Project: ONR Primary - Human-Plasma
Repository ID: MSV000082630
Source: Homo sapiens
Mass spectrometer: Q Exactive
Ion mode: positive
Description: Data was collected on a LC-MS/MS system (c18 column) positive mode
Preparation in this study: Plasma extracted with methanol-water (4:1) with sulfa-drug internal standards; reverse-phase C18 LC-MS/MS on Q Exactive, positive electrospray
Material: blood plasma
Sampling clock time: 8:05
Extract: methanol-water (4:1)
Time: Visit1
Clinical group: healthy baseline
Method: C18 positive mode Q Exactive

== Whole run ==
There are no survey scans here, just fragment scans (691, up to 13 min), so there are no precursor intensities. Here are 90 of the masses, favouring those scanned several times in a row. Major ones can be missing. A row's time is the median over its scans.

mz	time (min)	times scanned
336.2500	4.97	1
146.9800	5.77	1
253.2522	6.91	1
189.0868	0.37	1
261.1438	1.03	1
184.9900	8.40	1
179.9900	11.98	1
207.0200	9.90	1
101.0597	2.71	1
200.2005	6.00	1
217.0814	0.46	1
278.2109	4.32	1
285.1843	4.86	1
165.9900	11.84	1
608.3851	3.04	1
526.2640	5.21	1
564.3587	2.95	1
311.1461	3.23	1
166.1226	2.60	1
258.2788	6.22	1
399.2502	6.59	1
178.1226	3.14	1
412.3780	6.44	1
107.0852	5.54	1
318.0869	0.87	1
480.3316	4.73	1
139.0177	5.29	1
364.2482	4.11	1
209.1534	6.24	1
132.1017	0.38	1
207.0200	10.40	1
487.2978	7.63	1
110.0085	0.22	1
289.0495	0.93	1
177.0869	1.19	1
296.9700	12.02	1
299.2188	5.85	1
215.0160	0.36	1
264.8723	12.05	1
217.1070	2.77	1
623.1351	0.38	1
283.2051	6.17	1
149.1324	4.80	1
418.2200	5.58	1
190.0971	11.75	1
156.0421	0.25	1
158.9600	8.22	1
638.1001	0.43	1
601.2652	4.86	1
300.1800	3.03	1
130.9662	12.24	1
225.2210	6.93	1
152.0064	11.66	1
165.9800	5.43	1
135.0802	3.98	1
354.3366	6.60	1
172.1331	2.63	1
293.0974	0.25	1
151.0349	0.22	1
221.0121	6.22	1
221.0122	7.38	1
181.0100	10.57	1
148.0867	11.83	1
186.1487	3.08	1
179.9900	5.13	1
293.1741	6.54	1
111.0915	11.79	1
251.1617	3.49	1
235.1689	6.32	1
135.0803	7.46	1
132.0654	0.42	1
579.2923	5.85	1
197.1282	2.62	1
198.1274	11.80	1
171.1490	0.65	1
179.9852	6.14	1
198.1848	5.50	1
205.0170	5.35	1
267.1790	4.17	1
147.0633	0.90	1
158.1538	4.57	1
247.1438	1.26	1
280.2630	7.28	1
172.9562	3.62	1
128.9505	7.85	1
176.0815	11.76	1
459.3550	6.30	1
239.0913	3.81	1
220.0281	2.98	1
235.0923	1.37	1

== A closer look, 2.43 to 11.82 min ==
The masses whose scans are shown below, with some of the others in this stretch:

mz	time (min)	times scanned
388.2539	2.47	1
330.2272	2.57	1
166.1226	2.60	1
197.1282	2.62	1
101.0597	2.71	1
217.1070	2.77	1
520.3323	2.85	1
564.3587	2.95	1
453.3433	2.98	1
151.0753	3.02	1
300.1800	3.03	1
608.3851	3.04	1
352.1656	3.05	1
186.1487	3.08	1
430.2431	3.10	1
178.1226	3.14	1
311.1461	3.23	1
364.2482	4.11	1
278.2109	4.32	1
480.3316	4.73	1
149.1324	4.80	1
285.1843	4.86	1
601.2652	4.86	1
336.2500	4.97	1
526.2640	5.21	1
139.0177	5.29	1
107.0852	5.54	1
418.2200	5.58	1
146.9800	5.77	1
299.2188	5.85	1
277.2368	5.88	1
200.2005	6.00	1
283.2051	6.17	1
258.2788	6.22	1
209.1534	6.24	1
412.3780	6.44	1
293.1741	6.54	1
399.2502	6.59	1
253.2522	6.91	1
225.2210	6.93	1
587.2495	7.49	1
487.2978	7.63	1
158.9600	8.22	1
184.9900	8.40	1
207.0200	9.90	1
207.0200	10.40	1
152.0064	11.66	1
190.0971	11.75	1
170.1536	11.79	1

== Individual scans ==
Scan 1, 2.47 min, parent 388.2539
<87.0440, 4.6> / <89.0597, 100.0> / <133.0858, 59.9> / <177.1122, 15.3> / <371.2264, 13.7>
Best structure, with high confidence: Octaethylene glycol, OCCOCCOCCOCCOCCOCCOCCOCCO (C16H34O9, [M+NH4]+).
Chance of each structure for C16H34O9 [M+NH4]+: Octaethylene glycol, OCCOCCOCCOCCOCCOCCOCCOCCO (90%) | something else (10%)

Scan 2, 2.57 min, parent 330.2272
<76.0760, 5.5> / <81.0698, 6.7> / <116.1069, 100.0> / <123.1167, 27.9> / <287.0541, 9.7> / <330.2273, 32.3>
Ion C17H32NO5+, likely [M+H]+ of C17H31NO5; structure open. Class: Fatty Acyls.
Chance of each structure for C17H31NO5 [M+H]+: COCCN1C(C)(C)CC(OC(=O)CCCC(=O)O)CC1(C)C (in silico) (9%) | COCCN1C(C)(C)CC(OC(=O)CCC(=O)OC)CC1(C)C (in silico) (6%) | something else (85%)

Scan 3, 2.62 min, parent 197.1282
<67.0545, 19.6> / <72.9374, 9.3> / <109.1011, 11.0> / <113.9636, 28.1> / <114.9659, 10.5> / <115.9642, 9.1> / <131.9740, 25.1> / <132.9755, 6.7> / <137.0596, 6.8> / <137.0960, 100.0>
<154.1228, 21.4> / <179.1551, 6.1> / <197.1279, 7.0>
Peaks explained: 154.1228 C9H16NO+, 137.0960 C9H13O+. Ion formula C10H17N2O2+; adduct and structure open.

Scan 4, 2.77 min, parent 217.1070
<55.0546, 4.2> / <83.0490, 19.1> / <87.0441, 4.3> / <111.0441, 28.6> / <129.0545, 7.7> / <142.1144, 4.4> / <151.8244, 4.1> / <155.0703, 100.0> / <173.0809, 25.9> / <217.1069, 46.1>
Ion C10H17O5+, likely [M+H]+ of C10H16O5; structure open.

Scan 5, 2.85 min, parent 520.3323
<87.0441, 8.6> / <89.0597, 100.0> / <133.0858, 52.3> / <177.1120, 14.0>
Assigned ions: 133.0858 C6H13O3+, 89.0597 C4H9O2+. [M+NH4]+ of undecaethylene glycol (C22H46O12); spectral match. OCCOCCOCCOCCOCCOCCOCCOCCOCCOCCOCCO

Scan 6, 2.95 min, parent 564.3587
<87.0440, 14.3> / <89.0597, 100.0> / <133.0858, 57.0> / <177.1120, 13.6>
Assigned product ions: 133.0858 C6H13O3+, 89.0597 C4H9O2+, 87.0440 C4H7O2+. Tentative: dodecaethylene glycol (C24H50O13, [M+NH4]+), OCCOCCOCCOCCOCCOCCOCCOCCOCCOCCOCCOCCO, or a close isomer.

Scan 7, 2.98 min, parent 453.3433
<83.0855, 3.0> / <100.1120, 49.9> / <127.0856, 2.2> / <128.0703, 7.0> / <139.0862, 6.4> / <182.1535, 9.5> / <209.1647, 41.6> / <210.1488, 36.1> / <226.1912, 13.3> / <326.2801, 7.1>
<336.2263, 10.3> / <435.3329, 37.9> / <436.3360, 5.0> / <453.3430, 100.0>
Ion formula C24H45N4O4+; adduct and structure open.

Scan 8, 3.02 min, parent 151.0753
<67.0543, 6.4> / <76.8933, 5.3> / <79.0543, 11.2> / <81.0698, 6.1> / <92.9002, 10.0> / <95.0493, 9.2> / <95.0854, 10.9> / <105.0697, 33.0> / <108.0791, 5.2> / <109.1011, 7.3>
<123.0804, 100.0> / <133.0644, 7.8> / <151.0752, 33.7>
Ion formula C9H11O2+; adduct and structure open.

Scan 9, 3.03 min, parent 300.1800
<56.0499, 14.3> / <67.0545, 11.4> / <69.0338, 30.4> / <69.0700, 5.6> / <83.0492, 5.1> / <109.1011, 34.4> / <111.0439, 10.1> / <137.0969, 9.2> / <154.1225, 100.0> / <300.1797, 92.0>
Ion formula C15H26NO5+; adduct and structure open.

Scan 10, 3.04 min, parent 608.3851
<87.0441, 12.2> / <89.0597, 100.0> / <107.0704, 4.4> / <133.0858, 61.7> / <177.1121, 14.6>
Best structure, with high confidence: HO-PEG13-OH, OCCOCCOCCOCCOCCOCCOCCOCCOCCOCCOCCOCCOCCO (C26H54O14, [M+NH4]+). Class: Organooxygen compounds.
Chance of each structure for C26H54O14 [M+NH4]+: HO-PEG13-OH, OCCOCCOCCOCCOCCOCCOCCOCCOCCOCCOCCOCCOCCO (96%) | something else (4%)

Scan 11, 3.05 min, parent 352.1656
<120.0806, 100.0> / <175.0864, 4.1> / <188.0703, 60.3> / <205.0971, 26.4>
Assigned product ions: 205.0971 C11H13N2O2+, 188.0703 C11H10NO2+, 120.0806 C8H10N+. C20H21N3O3, seen as [M+H]+. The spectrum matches H-phe-trp-oh, NC(Cc1ccccc1)C(=O)NC(Cc1c[nH]c2ccccc12)C(=O)O (MSI level 2).

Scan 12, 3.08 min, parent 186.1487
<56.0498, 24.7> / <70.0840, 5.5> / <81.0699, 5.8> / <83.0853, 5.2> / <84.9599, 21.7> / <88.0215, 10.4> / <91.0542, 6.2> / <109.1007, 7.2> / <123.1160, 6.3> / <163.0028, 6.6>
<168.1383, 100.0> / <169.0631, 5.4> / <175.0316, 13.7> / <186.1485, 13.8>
Ion C10H20NO2+, likely [M+H]+ of C10H19NO2; structure open.
Chance of each structure for C10H19NO2 [M+H]+: Atagabalin, CC1CC(CN)(CC(=O)O)CC1C (35%) | 1-morpholin-4-ylcyclohexan-1-ol, OC1(N2CCOCC2)CCCCC1 (3%) | something else (62%)

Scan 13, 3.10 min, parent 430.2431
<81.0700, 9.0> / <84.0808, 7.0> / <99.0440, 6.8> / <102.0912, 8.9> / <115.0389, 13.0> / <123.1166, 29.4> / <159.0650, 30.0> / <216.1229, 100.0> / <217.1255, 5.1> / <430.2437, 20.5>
Ion formula C21H36NO8+; adduct and structure open.

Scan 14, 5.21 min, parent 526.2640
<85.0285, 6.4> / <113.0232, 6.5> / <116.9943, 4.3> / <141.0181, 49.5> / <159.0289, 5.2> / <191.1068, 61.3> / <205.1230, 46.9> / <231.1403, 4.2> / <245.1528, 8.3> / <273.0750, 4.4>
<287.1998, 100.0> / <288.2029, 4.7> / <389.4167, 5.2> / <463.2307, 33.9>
Fragments: 287.1998 C19H27O2+, 191.1068 C12H15O2+. Ion C26H40NO10+, likely [M+NH4]+ of C26H36O10; structure open.

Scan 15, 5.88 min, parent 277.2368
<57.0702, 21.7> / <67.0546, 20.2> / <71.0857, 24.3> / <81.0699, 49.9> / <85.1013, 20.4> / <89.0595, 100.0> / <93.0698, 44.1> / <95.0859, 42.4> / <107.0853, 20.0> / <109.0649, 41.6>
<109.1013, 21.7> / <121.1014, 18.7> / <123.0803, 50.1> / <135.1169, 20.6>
Ion C15H33O4+, likely [M+H]+ of C15H32O4; structure open.

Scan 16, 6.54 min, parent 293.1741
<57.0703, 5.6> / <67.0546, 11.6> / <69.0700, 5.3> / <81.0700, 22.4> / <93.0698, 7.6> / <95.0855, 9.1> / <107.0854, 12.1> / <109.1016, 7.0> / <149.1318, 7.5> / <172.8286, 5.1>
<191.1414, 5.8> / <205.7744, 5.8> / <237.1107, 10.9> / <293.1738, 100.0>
Ion formula C17H25O4+; adduct and structure open.

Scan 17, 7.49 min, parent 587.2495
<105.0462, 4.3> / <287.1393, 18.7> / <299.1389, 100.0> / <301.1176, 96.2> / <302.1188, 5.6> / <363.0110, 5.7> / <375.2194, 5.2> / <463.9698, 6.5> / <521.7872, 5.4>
Ion C32H35N4O7+, likely [M+H]+ of C32H34N4O7; structure open. Class: Tetrapyrroles and derivatives.

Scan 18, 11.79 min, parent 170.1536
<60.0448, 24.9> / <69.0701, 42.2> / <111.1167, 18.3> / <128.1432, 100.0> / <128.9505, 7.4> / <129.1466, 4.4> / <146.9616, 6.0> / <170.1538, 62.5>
Assigned product ions: 128.1432 C8H18N+, 111.1167 C8H15+, 69.0701 C5H9+, 60.0448 C2H6NO+. Ion formula C10H20NO+; adduct and structure open.

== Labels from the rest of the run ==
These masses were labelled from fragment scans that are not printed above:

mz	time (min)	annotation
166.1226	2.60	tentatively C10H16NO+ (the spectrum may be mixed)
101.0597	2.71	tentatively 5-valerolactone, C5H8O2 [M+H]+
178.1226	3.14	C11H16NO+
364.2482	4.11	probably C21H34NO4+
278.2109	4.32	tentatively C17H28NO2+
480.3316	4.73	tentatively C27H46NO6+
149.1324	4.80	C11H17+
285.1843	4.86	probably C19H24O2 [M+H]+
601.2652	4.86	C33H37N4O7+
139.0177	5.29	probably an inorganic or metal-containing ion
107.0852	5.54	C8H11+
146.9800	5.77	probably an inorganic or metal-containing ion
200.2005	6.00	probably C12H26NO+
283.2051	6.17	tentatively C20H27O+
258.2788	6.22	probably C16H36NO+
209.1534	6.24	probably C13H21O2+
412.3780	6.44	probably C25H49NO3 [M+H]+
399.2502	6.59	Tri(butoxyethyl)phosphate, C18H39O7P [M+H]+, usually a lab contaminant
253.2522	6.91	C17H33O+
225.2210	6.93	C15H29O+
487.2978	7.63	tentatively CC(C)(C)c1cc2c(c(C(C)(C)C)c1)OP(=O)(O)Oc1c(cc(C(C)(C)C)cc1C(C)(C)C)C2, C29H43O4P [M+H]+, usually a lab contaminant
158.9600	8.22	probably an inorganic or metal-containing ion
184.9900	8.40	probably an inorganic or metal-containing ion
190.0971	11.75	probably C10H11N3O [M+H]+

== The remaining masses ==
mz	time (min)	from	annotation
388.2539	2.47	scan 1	Octaethylene glycol, C16H34O9 [M+NH4]+, usually a lab contaminant
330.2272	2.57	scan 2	probably C17H31NO5 [M+H]+
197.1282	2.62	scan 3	C10H17N2O2+
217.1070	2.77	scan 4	probably C10H16O5 [M+H]+
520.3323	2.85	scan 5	putatively undecaethylene glycol, C22H46O12 [M+NH4]+, usually a lab contaminant
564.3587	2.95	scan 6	tentatively dodecaethylene glycol or an isomer, C24H50O13 [M+NH4]+, usually a lab contaminant
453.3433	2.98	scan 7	C24H45N4O4+
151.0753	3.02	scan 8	C9H11O2+
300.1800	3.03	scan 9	C15H26NO5+
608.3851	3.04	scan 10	HO-PEG13-OH, C26H54O14 [M+NH4]+, usually a lab contaminant
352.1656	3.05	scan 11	putatively H-phe-trp-oh, C20H21N3O3 [M+H]+
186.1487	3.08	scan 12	probably C10H19NO2 [M+H]+
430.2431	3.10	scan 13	C21H36NO8+
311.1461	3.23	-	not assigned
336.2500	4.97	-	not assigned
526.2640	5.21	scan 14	probably C26H36O10 [M+NH4]+
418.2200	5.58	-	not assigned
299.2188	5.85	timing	probably [M+Na]+ of the molecule that gives 277.2368 (C15H32O4)
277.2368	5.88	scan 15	probably C15H32O4 [M+H]+
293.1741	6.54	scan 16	C17H25O4+
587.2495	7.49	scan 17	probably C32H34N4O7 [M+H]+
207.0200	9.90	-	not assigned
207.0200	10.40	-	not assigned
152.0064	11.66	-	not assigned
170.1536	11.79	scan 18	C10H20NO+

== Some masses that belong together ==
- At 5.88 min, 2 masses probably come from one molecule, C15H32O4: 277.2368 [M+H]+ and 299.2188 [M+Na]+.